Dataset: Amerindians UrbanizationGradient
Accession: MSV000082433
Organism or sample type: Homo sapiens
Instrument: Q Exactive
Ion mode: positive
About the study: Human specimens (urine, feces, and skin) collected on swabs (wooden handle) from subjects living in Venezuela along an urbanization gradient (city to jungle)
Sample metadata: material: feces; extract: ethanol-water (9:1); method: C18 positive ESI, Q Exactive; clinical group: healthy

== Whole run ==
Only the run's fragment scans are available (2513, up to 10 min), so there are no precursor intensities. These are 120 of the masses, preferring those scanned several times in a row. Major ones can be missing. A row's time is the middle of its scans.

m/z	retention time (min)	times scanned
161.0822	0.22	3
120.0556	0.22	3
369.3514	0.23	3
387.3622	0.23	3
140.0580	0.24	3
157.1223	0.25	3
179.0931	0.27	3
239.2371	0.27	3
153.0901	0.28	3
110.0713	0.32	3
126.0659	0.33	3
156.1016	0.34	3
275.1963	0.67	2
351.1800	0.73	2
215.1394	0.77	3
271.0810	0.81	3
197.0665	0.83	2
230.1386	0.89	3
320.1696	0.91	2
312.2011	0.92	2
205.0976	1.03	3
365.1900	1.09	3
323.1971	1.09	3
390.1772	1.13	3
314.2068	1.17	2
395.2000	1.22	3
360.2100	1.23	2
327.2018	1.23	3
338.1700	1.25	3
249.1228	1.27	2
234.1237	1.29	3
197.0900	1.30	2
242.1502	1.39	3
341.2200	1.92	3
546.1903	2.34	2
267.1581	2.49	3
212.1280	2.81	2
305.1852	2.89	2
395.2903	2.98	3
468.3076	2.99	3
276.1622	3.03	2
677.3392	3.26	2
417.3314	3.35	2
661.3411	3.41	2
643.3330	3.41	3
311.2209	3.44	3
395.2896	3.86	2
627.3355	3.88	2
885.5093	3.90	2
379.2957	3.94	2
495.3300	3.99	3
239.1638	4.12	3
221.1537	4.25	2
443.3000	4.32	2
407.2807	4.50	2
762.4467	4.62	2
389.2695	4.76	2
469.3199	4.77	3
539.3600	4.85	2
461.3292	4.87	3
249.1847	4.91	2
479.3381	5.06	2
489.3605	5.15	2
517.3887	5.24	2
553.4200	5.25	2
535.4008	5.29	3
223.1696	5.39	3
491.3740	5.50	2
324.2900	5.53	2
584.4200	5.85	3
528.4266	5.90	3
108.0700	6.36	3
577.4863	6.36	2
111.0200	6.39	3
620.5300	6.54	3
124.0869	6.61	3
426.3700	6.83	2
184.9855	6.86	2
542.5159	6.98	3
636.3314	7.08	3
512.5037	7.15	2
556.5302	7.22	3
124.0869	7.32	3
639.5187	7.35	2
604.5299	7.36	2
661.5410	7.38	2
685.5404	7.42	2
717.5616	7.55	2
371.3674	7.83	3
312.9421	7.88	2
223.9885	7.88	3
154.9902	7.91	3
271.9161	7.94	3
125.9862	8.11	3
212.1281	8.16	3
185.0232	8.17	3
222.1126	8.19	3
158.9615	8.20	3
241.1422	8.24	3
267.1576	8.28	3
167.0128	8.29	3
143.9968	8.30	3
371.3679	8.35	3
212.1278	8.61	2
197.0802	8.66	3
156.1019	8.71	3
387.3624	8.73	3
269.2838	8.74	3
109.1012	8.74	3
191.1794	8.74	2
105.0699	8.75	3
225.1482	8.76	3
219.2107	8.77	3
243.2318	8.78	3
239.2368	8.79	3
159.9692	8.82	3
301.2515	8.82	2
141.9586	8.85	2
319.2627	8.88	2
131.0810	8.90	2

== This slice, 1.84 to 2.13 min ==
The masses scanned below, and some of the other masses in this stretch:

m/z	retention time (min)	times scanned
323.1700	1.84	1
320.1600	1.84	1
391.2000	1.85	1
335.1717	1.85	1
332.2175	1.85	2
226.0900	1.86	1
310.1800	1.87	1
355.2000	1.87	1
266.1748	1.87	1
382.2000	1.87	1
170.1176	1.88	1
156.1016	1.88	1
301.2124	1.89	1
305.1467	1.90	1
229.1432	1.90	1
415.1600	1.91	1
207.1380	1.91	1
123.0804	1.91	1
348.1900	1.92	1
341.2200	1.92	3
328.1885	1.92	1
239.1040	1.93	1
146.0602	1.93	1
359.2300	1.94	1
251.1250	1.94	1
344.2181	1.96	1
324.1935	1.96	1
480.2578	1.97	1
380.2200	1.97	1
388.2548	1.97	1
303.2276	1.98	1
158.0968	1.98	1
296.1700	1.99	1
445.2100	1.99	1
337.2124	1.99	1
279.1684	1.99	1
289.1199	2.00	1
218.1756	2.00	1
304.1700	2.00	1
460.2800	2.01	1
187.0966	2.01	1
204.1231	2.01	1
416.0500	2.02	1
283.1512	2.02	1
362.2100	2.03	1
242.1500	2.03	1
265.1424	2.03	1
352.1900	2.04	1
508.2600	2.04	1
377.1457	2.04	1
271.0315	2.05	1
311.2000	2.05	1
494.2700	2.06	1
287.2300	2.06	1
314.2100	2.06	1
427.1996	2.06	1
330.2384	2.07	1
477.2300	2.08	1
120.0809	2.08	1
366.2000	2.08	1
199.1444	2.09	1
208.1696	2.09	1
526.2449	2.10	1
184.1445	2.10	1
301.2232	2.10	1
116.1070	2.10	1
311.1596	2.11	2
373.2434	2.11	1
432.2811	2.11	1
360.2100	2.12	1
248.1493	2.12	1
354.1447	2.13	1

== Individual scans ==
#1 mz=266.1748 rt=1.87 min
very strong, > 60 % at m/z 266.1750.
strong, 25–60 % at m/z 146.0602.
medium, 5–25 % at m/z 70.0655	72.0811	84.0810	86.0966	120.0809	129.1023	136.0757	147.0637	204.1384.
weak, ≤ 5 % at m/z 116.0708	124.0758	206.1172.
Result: Ion C15H24NO3+, likely [M+H]+ of C15H23NO3; structure open.
Annotated peaks: 266.1750: C15H24NO3+ precursor; 206.1172: C12H16NO2+ (C3H8O lost); 204.1384: C13H18NO+ (C2H6O2 lost); 146.0602: C9H8NO+; 136.0757: C8H10NO+; 124.0758: C7H10NO+; 120.0809: C8H10N+; 116.0708: C5H10NO2+; 86.0966: C5H12N+; 84.0810: C5H10N+; 72.0811: C4H10N+; 70.0655: C4H8N+

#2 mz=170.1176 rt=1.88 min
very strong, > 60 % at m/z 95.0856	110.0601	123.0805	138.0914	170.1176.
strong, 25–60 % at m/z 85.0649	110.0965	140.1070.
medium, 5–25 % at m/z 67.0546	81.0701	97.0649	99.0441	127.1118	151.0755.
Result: Ion formula C9H16NO2+; adduct and structure open.
Annotated peaks: 170.1176: C9H16NO2+ precursor; 140.1070: C8H14NO+ (CH2O lost); 138.0914: C8H12NO+ (CH4O lost); 127.1118: C8H15O+ (HNCO lost); 123.0805: C8H11O+ (CH5NO lost); 110.0965: C7H12N+ (C2H4O2 lost); 110.0601: C6H8NO+ (C3H8O lost); 99.0441: C5H7O2+ (C4H9N lost); 97.0649: C6H9O+ (C3H7NO lost); 95.0856: C7H11+ (C2H5NO2 lost); 85.0649: C5H9O+ (C4H7NO lost); 81.0701: C6H9+ (C3H7NO2 lost); 67.0546: C5H7+

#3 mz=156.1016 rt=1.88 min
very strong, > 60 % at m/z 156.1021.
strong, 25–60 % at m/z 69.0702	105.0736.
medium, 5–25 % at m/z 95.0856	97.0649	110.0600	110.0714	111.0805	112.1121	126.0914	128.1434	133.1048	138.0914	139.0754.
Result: Ion formula C8H14NO2+; adduct and structure open.
Annotated peaks: 156.1021: C8H14NO2+ precursor; 139.0754: C8H11O2+ (NH3 lost); 138.0914: C8H12NO+ (H2O lost); 126.0914: C7H12NO+ (CH2O lost); 112.1121: C7H14N+ (CO2 lost); 111.0805: C7H11O+ (CH3NO lost); 110.0600: C6H8NO+ (C2H6O lost); 97.0649: C6H9O+ (C2H5NO lost); 95.0856: C7H11+ (CH3NO2 lost); 69.0702: C5H9+ (C3H5NO2 lost)

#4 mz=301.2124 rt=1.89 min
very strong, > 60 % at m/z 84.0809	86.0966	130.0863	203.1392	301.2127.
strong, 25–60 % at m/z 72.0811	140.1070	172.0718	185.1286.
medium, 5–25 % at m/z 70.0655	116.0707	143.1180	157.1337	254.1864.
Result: Ion C15H29N2O4+, likely [M+H]+ of C15H28N2O4; structure open. Class: Carboxylic acids and derivatives.
Annotated peaks: 301.2127: C15H29N2O4+ precursor; 203.1392: C9H19N2O3+ (C6H10O lost); 185.1286: C9H17N2O2+; 157.1337: C8H17N2O+; 143.1180: C7H15N2O+; 140.1070: C8H14NO+; 130.0863: C6H12NO2+; 116.0707: C5H10NO2+; 86.0966: C5H12N+; 84.0809: C5H10N+; 72.0811: C4H10N+; 70.0655: C4H8N+
Structure candidates for C15H28N2O4 [M+H]+, most likely first: CCCCCC(=O)NC(CCCCNC(=O)CC)C(=O)O (in silico) 0.09; CCCCCC(=O)NCCCCC(NC(=O)CC)C(=O)O (in silico) 0.03; other 0.88

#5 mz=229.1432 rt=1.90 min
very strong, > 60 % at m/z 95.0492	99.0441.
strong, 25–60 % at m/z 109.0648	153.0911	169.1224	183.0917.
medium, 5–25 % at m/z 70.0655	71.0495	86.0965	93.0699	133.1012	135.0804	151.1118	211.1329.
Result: Ion C12H21O4+, likely [M+H]+ of C12H20O4; structure open.
Annotated peaks: 211.1329: C12H19O3+ (H2O lost); 169.1224: C10H17O2+ (C2H4O2 lost); 153.0911: C9H13O2+ (C3H8O2 lost); 151.1118: C10H15O+ (C2H6O3 lost); 135.0804: C9H11O+; 109.0648: C7H9O+; 99.0441: C5H7O2+; 95.0492: C6H7O+; 93.0699: C7H9+; 71.0495: C4H7O+
Structure candidates for C12H20O4 [M+H]+, most likely first: 11-hydroxydodecane-2,5,8-trione, CC(=O)CCC(=O)CCC(=O)CCC(C)O 0.10; other 0.90

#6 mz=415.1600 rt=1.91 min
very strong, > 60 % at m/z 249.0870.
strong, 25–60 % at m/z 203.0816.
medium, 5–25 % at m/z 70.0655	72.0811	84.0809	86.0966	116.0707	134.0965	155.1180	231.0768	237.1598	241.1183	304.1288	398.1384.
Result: By mass alone: 134.0965 C9H12N+, 116.0707 C5H10NO2+, 86.0966 C5H12N+, 84.0809 C5H10N+, 72.0811 C4H10N+, 70.0655 C4H8N+. Formula: undetermined. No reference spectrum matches.

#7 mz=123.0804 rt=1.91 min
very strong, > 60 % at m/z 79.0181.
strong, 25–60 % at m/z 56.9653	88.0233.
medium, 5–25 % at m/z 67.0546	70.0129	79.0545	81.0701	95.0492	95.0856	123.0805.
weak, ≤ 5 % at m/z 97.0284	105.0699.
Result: Ion C8H11O+, likely [M+H]+ of C8H10O; structure open.
Annotated peaks: 123.0805: C8H11O+ precursor; 95.0856: C7H11+ (CO lost); 95.0492: C6H7O+ (C2H4 lost); 81.0701: C6H9+ (C2H2O lost); 79.0545: C6H7+ (C2H4O lost); 79.0181: C5H3O+ (C3H8 lost); 67.0546: C5H7+ (C3H4O lost)

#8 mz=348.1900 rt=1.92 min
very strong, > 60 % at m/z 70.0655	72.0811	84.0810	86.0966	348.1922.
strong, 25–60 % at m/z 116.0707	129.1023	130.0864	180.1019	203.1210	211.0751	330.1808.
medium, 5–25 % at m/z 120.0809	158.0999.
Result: Ion formula C18H26N3O4+; adduct and structure open.
Annotated peaks: 348.1922: C18H26N3O4+ precursor; 330.1808: C18H24N3O3+ (H2O lost); 180.1019: C10H14NO2+; 130.0864: C6H12NO2+; 129.1023: C6H13N2O+; 120.0809: C8H10N+; 116.0707: C5H10NO2+; 86.0966: C5H12N+; 84.0810: C5H10N+; 72.0811: C4H10N+; 70.0655: C4H8N+

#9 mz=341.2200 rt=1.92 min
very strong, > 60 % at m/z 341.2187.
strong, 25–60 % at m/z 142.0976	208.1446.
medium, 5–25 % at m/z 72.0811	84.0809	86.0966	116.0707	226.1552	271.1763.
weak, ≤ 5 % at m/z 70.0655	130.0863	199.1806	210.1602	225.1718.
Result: By mass alone: 116.0707 C5H10NO2+, 86.0966 C5H12N+, 84.0809 C5H10N+, 72.0811 C4H10N+, 70.0655 C4H8N+. Ranked ion formulas (unconfirmed): C16H29N4O4+ 0.46. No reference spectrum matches.

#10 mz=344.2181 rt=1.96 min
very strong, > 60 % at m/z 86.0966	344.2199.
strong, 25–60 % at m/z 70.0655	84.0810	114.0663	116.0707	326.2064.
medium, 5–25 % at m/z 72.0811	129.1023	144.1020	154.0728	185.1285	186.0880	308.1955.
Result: Ion C16H30N3O5+, likely [M+H]+ of C16H29N3O5; structure open.
Annotated peaks: 344.2199: C16H30N3O5+ precursor; 326.2064: C16H28N3O4+ (H2O lost); 308.1955: C16H26N3O3+ (2 H2O lost); 186.0880: C7H12N3O3+; 185.1285: C9H17N2O2+; 154.0728: C7H10N2O2+•; 144.1020: C7H14NO2+; 129.1023: C6H13N2O+; 116.0707: C5H10NO2+; 114.0663: C4H8N3O+; 86.0966: C5H12N+; 84.0810: C5H10N+; 72.0811: C4H10N+; 70.0655: C4H8N+

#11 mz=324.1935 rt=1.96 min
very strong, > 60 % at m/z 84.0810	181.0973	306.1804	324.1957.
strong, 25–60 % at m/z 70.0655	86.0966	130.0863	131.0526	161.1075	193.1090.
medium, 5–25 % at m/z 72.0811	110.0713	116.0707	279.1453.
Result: By mass alone: 161.1075 C10H13N2+, 116.0707 C5H10NO2+, 86.0966 C5H12N+, 84.0810 C5H10N+, 72.0811 C4H10N+, 70.0655 C4H8N+. Ranked ion formulas (unconfirmed): C16H26N3O4+ 0.32. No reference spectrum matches.

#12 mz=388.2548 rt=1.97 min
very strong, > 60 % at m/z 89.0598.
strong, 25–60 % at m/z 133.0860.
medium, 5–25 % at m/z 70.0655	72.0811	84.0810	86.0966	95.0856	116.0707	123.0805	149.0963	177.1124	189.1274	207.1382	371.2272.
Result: [M+NH4]+ of C16H34O9, probably Octaethylene glycol, OCCOCCOCCOCCOCCOCCOCCOCCO. Class: Organooxygen compounds.
Annotated peaks: 371.2272: C16H35O9+ (NH3 lost); 207.1382: C13H19O2+; 189.1274: C13H17O+; 177.1124: C8H17O4+; 149.0963: C10H13O+; 123.0805: C8H11O+; 95.0856: C7H11+; 89.0598: C4H9O2+
Structure candidates for C16H34O9 [M+NH4]+, most likely first: Octaethylene glycol, OCCOCCOCCOCCOCCOCCOCCOCCO 0.85; other 0.15

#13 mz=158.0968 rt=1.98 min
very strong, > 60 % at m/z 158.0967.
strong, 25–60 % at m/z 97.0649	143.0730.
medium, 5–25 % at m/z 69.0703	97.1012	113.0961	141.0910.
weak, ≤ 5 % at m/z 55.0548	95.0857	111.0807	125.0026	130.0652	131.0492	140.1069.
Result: Tentative composition C11H12N+. A better scan would help confirm this.

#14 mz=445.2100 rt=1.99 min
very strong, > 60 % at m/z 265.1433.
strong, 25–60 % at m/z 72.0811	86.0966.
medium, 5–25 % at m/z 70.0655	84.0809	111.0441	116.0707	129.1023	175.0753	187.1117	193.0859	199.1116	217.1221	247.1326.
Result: By mass alone: 116.0707 C5H10NO2+, 86.0966 C5H12N+, 84.0809 C5H10N+, 72.0811 C4H10N+, 70.0655 C4H8N+. Formula: undetermined. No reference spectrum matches.

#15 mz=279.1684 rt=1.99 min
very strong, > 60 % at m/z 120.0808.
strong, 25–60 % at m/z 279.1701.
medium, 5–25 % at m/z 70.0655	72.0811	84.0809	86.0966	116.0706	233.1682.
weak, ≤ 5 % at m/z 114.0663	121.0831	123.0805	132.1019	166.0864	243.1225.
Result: Tentative: H-Phe-Leu-OH (C15H22N2O3, [M+H]+), C(CC(C)C)(NC(=O)C(N)Cc1ccccc1)C(=O)O, or a close isomer. The isomer Phenylalanylisoleucine (CCC(C)C(NC(=O)C(N)Cc1ccccc1)C(=O)O) fits about as well. (Carboxylic acids and derivatives).
Annotated peaks: 279.1701: C15H23N2O3+ precursor; 132.1019: C6H14NO2+; 120.0808: C8H10N+; 86.0966: C5H12N+; 84.0809: C5H10N+; 72.0811: C4H10N+; 70.0655: C4H8N+

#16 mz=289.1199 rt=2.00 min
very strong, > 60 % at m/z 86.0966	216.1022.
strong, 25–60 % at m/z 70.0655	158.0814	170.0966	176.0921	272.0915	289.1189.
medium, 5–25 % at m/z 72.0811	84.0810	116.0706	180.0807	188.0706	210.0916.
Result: Ion C15H17N2O4+, likely [M+H]+ of C15H16N2O4; structure open.
Annotated peaks: 289.1189: C15H17N2O4+ precursor; 272.0915: C15H14NO4+ (NH3 lost); 216.1022: C13H14NO2+ (C2H3NO2 lost); 210.0916: C14H12NO+ (CH5NO3 lost); 188.0706: C11H10NO2+; 180.0807: C13H10N+; 170.0966: C12H12N+; 158.0814: C7H12NO3+; 116.0706: C5H10NO2+; 86.0966: C5H12N+; 84.0810: C5H10N+; 72.0811: C4H10N+; 70.0655: C4H8N+
Structure candidates for C15H16N2O4 [M+H]+, most likely first: O=C(O)CCC1NC(C(=O)O)Cc2c1[nH]c1ccccc21 0.41; O=C(O)CCC1(C(=O)O)NCCc2c1[nH]c1ccccc21 0.04; other 0.55

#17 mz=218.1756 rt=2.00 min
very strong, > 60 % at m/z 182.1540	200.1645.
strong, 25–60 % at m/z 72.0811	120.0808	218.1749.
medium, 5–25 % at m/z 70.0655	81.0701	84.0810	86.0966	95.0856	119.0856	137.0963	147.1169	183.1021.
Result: Ion formula C11H24NO3+; adduct and structure open.
Annotated peaks: 218.1749: C11H24NO3+ precursor; 200.1645: C11H22NO2+ (H2O lost); 182.1540: C11H20NO+ (2 H2O lost); 147.1169: C11H15+; 137.0963: C9H13O+; 120.0808: C8H10N+; 119.0856: C9H11+; 95.0856: C7H11+; 86.0966: C5H12N+; 84.0810: C5H10N+; 81.0701: C6H9+; 72.0811: C4H10N+; 70.0655: C4H8N+

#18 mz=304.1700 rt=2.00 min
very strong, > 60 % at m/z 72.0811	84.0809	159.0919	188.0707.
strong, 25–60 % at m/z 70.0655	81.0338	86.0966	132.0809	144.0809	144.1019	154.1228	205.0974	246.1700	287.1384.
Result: By mass alone: 144.0809 C10H10N+, 132.0809 C9H10N+, 86.0966 C5H12N+, 84.0809 C5H10N+, 72.0811 C4H10N+, 70.0655 C4H8N+. Formula: undetermined. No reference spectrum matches.

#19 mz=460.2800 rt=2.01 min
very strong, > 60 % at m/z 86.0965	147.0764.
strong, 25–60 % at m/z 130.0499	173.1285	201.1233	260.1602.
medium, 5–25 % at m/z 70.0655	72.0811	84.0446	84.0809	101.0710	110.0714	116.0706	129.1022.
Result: Ion C20H38N5O7+, likely [M+H]+ of C20H37N5O7; structure open.
Annotated peaks: 260.1602: C11H22N3O4+; 201.1233: C9H17N2O3+; 173.1285: C8H17N2O2+; 147.0764: C5H11N2O3+; 130.0499: C5H8NO3+; 129.1022: C6H13N2O+; 116.0706: C5H10NO2+; 110.0714: C5H8N3+; 101.0710: C4H9N2O+; 86.0965: C5H12N+; 84.0809: C5H10N+; 84.0446: C4H6NO+; 72.0811: C4H10N+; 70.0655: C4H8N+

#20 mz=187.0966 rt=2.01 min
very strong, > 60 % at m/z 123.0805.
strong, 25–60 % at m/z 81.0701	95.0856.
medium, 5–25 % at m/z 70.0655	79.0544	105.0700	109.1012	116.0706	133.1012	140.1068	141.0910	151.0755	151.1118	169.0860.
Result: Neutral losses: 2 H2O to 151.0755, CH2O2 to 141.0910, CH2O2 + H2O to 123.0805. By mass alone: 116.0706 C5H10NO2+, 109.1012 C8H13+, 95.0856 C7H11+, 81.0701 C6H9+, 79.0544 C6H7+, 70.0655 C4H8N+. Formula: undetermined. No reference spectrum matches.

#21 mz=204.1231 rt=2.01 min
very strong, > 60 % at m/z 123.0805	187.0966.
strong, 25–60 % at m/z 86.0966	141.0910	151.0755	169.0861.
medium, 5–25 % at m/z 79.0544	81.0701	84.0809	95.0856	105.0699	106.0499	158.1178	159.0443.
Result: Ion formula C9H18NO4+; adduct and structure open.
Annotated peaks: 187.0966: C9H15O4+ (NH3 lost); 169.0861: C9H13O3+ (H2O + NH3 lost); 158.1178: C8H16NO2+ (CH2O2 lost); 151.0755: C9H11O2+ (2 H2O + NH3 lost); 141.0910: C8H13O2+ (CH5NO2 lost); 123.0805: C8H11O+; 106.0499: C3H8NO3+ (C6H10O lost); 105.0699: C8H9+; 95.0856: C7H11+; 86.0966: C5H12N+; 84.0809: C5H10N+; 81.0701: C6H9+; 79.0544: C6H7+

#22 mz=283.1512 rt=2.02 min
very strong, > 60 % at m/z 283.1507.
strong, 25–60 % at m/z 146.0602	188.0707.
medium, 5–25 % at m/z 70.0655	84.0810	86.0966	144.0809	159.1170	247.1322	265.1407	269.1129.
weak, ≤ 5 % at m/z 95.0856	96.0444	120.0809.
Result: Neutral losses: H2O to 265.1407. By mass alone: 159.1170 C12H15+, 144.0809 C10H10N+, 120.0809 C8H10N+, 95.0856 C7H11+, 86.0966 C5H12N+, 84.0810 C5H10N+, 70.0655 C4H8N+. Formula: undetermined. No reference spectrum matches.

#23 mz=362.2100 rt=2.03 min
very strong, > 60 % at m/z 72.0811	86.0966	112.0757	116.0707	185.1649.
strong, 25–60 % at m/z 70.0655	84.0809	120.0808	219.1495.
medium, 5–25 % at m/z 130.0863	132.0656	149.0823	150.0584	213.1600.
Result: By mass alone: 132.0656 C5H10NO3+, 120.0808 C8H10N+, 116.0707 C5H10NO2+, 86.0966 C5H12N+, 84.0809 C5H10N+, 72.0811 C4H10N+, 70.0655 C4H8N+. Ranked ion formulas (unconfirmed): C16H32N3O4S+ 0.17. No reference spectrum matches.

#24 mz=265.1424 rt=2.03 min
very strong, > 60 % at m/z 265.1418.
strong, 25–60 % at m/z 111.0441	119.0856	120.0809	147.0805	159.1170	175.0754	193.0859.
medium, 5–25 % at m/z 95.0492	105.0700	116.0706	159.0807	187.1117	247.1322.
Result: Neutral losses: H2O to 247.1322, C6H10O4 to 119.0856. By mass alone: 159.1170 C12H15+, 120.0809 C8H10N+, 119.0856 C9H11+, 116.0706 C5H10NO2+, 105.0700 C8H9+. Formula: undetermined. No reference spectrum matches.

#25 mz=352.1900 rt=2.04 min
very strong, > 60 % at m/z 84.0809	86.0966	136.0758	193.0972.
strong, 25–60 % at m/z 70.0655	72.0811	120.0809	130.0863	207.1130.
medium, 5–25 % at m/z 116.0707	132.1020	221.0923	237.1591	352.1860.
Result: By mass alone: 120.0809 C8H10N+, 116.0707 C5H10NO2+, 86.0966 C5H12N+, 84.0809 C5H10N+, 72.0811 C4H10N+, 70.0655 C4H8N+. Ranked ion formulas (unconfirmed): C14H30N3O5S+ 0.12. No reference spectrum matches.

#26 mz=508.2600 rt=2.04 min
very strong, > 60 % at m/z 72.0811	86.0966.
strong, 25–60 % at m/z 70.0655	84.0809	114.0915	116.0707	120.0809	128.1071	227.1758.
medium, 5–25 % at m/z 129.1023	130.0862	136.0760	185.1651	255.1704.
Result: By mass alone: 120.0809 C8H10N+, 116.0707 C5H10NO2+, 86.0966 C5H12N+, 84.0809 C5H10N+, 72.0811 C4H10N+, 70.0655 C4H8N+. Formula: undetermined. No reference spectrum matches.

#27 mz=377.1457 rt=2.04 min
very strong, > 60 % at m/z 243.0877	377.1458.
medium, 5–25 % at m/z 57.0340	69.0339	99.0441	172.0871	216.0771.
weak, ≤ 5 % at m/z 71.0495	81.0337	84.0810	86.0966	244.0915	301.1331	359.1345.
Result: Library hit: Riboflavin; C17H20N4O6; [M+H]+; c12cc(C)c(C)cc1nc1c(O)nc(=O)nc-1n2CC(O)C(O)C(O)CO. Class: Pteridines and derivatives.
Annotated peaks: 377.1458: C17H21N4O6+ precursor; 359.1345: C17H19N4O5+ (H2O lost); 216.0771: C11H10N3O2+; 172.0871: C10H10N3+; 99.0441: C5H7O2+; 81.0337: C5H5O+; 71.0495: C4H7O+; 69.0339: C4H5O+; 57.0340: C3H5O+

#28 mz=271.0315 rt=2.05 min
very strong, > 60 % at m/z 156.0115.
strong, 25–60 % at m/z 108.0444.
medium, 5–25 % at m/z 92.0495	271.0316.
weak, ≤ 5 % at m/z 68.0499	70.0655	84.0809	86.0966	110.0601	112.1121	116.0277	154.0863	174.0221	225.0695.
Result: Putatively sulfamethizole (C9H10N4O2S2, [M+H]+): Cc1nnc(NS(=O)(=O)c2ccc(N)cc2)s1. Class: Benzene and substituted derivatives.
Annotated peaks: 271.0316: C9H11N4O2S2+ precursor; 156.0115: C6H6NO2S+; 116.0277: C3H6N3S+; 110.0601: C6H8NO+; 108.0444: C6H6NO+; 92.0495: C6H6N+

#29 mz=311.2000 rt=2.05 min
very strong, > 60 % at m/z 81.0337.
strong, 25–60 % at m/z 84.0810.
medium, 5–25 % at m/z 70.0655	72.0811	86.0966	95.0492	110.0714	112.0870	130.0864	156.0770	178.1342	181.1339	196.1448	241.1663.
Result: By mass alone: 86.0966 C5H12N+, 84.0810 C5H10N+, 72.0811 C4H10N+, 70.0655 C4H8N+. Formula: undetermined. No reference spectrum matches.

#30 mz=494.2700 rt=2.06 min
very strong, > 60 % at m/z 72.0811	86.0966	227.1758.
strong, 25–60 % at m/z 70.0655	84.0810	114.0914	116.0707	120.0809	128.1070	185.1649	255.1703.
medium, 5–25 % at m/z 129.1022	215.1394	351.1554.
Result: By mass alone: 120.0809 C8H10N+, 116.0707 C5H10NO2+, 86.0966 C5H12N+, 84.0810 C5H10N+, 72.0811 C4H10N+, 70.0655 C4H8N+. Formula: undetermined. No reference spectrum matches.

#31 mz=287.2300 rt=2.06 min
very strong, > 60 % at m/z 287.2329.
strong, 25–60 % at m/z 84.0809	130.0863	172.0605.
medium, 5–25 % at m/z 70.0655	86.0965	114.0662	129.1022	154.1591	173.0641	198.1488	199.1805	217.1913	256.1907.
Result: By mass alone: 86.0965 C5H12N+, 84.0809 C5H10N+, 70.0655 C4H8N+. Formula: undetermined. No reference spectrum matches.

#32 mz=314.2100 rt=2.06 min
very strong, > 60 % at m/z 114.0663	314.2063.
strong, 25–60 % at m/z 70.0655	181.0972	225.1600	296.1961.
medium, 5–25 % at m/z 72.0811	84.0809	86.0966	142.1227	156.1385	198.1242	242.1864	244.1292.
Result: By mass alone: 86.0966 C5H12N+, 84.0809 C5H10N+, 72.0811 C4H10N+, 70.0655 C4H8N+. Formula: undetermined. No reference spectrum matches.

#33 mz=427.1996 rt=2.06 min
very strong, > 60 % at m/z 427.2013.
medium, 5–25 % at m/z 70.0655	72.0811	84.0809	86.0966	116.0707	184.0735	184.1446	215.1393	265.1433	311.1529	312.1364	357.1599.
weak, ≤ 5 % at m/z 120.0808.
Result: By mass alone: 120.0808 C8H10N+, 116.0707 C5H10NO2+, 86.0966 C5H12N+, 84.0809 C5H10N+, 72.0811 C4H10N+, 70.0655 C4H8N+. Ranked ion formulas (unconfirmed): C19H31N4O5S+ 0.10. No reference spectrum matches.

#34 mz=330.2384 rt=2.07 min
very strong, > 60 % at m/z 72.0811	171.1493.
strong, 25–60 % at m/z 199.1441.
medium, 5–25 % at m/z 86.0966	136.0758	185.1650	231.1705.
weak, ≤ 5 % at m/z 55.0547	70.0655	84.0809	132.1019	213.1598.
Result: Ion C16H32N3O4+, likely [M+H]+ of C16H31N3O4; structure open.
Annotated peaks: 231.1705: C11H23N2O3+ (C5H9NO lost); 199.1441: C10H19N2O2+; 185.1650: C10H21N2O+; 171.1493: C9H19N2O+; 136.0758: C8H10NO+; 86.0966: C5H12N+; 72.0811: C4H10N+
Structure candidates for C16H31N3O4 [M+H]+, most likely first: Val-Val-Leu, CC(C)CC(NC(=O)C(NC(=O)C(N)C(C)C)C(C)C)C(=O)O 0.29; Val-Val-Ile, CCC(C)C(NC(=O)C(NC(=O)C(N)C(C)C)C(C)C)C(=O)O 0.18; other 0.53

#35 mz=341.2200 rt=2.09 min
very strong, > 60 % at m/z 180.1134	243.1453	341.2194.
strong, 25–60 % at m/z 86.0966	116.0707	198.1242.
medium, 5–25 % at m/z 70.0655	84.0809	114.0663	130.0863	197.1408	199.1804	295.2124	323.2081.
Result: By mass alone: 116.0707 C5H10NO2+, 86.0966 C5H12N+, 84.0809 C5H10N+, 70.0655 C4H8N+. Ranked ion formulas (unconfirmed): C16H29N4O4+ 0.39. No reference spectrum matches.

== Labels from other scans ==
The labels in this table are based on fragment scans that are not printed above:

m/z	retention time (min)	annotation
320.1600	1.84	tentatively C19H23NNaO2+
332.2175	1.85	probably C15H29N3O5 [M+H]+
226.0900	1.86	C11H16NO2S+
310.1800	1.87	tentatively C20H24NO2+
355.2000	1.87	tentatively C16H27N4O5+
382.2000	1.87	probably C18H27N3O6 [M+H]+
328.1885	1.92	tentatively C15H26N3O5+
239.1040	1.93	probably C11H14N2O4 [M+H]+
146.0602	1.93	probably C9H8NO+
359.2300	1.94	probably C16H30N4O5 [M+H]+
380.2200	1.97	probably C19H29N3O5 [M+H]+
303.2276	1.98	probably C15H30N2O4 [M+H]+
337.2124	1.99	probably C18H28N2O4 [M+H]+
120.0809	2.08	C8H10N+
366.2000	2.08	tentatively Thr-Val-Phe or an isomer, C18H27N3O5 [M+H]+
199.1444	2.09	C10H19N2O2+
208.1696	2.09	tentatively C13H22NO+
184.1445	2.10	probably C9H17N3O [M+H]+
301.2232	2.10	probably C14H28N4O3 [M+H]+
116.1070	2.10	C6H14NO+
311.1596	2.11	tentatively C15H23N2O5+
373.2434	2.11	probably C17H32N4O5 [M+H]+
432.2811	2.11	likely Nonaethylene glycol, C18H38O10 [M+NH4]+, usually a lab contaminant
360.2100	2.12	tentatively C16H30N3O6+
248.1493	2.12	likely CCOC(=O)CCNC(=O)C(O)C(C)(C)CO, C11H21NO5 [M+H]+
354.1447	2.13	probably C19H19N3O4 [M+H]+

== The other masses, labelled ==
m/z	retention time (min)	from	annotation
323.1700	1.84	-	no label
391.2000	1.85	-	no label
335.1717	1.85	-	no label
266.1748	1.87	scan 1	probably C15H23NO3 [M+H]+
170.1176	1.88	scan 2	C9H16NO2+
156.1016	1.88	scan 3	C8H14NO2+
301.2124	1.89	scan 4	probably C15H28N2O4 [M+H]+
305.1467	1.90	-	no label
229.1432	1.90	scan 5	probably C12H20O4 [M+H]+
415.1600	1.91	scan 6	no label
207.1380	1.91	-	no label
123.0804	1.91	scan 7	probably C8H10O [M+H]+
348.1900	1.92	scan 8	C18H26N3O4+
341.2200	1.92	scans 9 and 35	no label
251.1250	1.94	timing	probably [M+Na]+ of the molecule that gives 229.1432 (C12H20O4)
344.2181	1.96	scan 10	probably C16H29N3O5 [M+H]+
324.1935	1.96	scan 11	no label
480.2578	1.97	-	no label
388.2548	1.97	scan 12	likely Octaethylene glycol, C16H34O9 [M+NH4]+, usually a lab contaminant
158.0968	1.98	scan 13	tentatively C11H12N+
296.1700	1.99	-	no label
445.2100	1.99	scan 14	no label
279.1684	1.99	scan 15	tentatively H-Phe-Leu-OH or an isomer, C15H22N2O3 [M+H]+
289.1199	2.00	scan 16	probably C15H16N2O4 [M+H]+
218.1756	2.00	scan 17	C11H24NO3+
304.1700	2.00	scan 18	no label
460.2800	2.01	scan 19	probably C20H37N5O7 [M+H]+
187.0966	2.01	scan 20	no label
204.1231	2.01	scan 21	C9H18NO4+
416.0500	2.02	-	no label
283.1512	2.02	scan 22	no label
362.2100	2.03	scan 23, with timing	probably [M+H-H2O]+ of the molecule that gives 380.2200 (C19H29N3O5)
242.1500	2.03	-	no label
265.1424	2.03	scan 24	no label
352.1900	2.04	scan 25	no label
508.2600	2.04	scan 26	no label
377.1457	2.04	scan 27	putatively Riboflavin, C17H20N4O6 [M+H]+
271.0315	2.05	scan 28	putatively sulfamethizole, C9H10N4O2S2 [M+H]+, often an added standard
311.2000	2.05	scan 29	no label
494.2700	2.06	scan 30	no label
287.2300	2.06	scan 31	no label
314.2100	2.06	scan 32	no label
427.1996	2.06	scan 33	no label
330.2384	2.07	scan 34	probably C16H31N3O4 [M+H]+
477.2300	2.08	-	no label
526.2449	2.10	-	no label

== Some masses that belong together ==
- At 1.90 min, 2 masses probably come from one molecule, C12H20O4: 229.1432 [M+H]+ and 251.1250 [M+Na]+.
- At 1.97 min, 2 masses probably come from one molecule, C19H29N3O5: 380.2200 [M+H]+ and 362.2100 [M+H-H2O]+.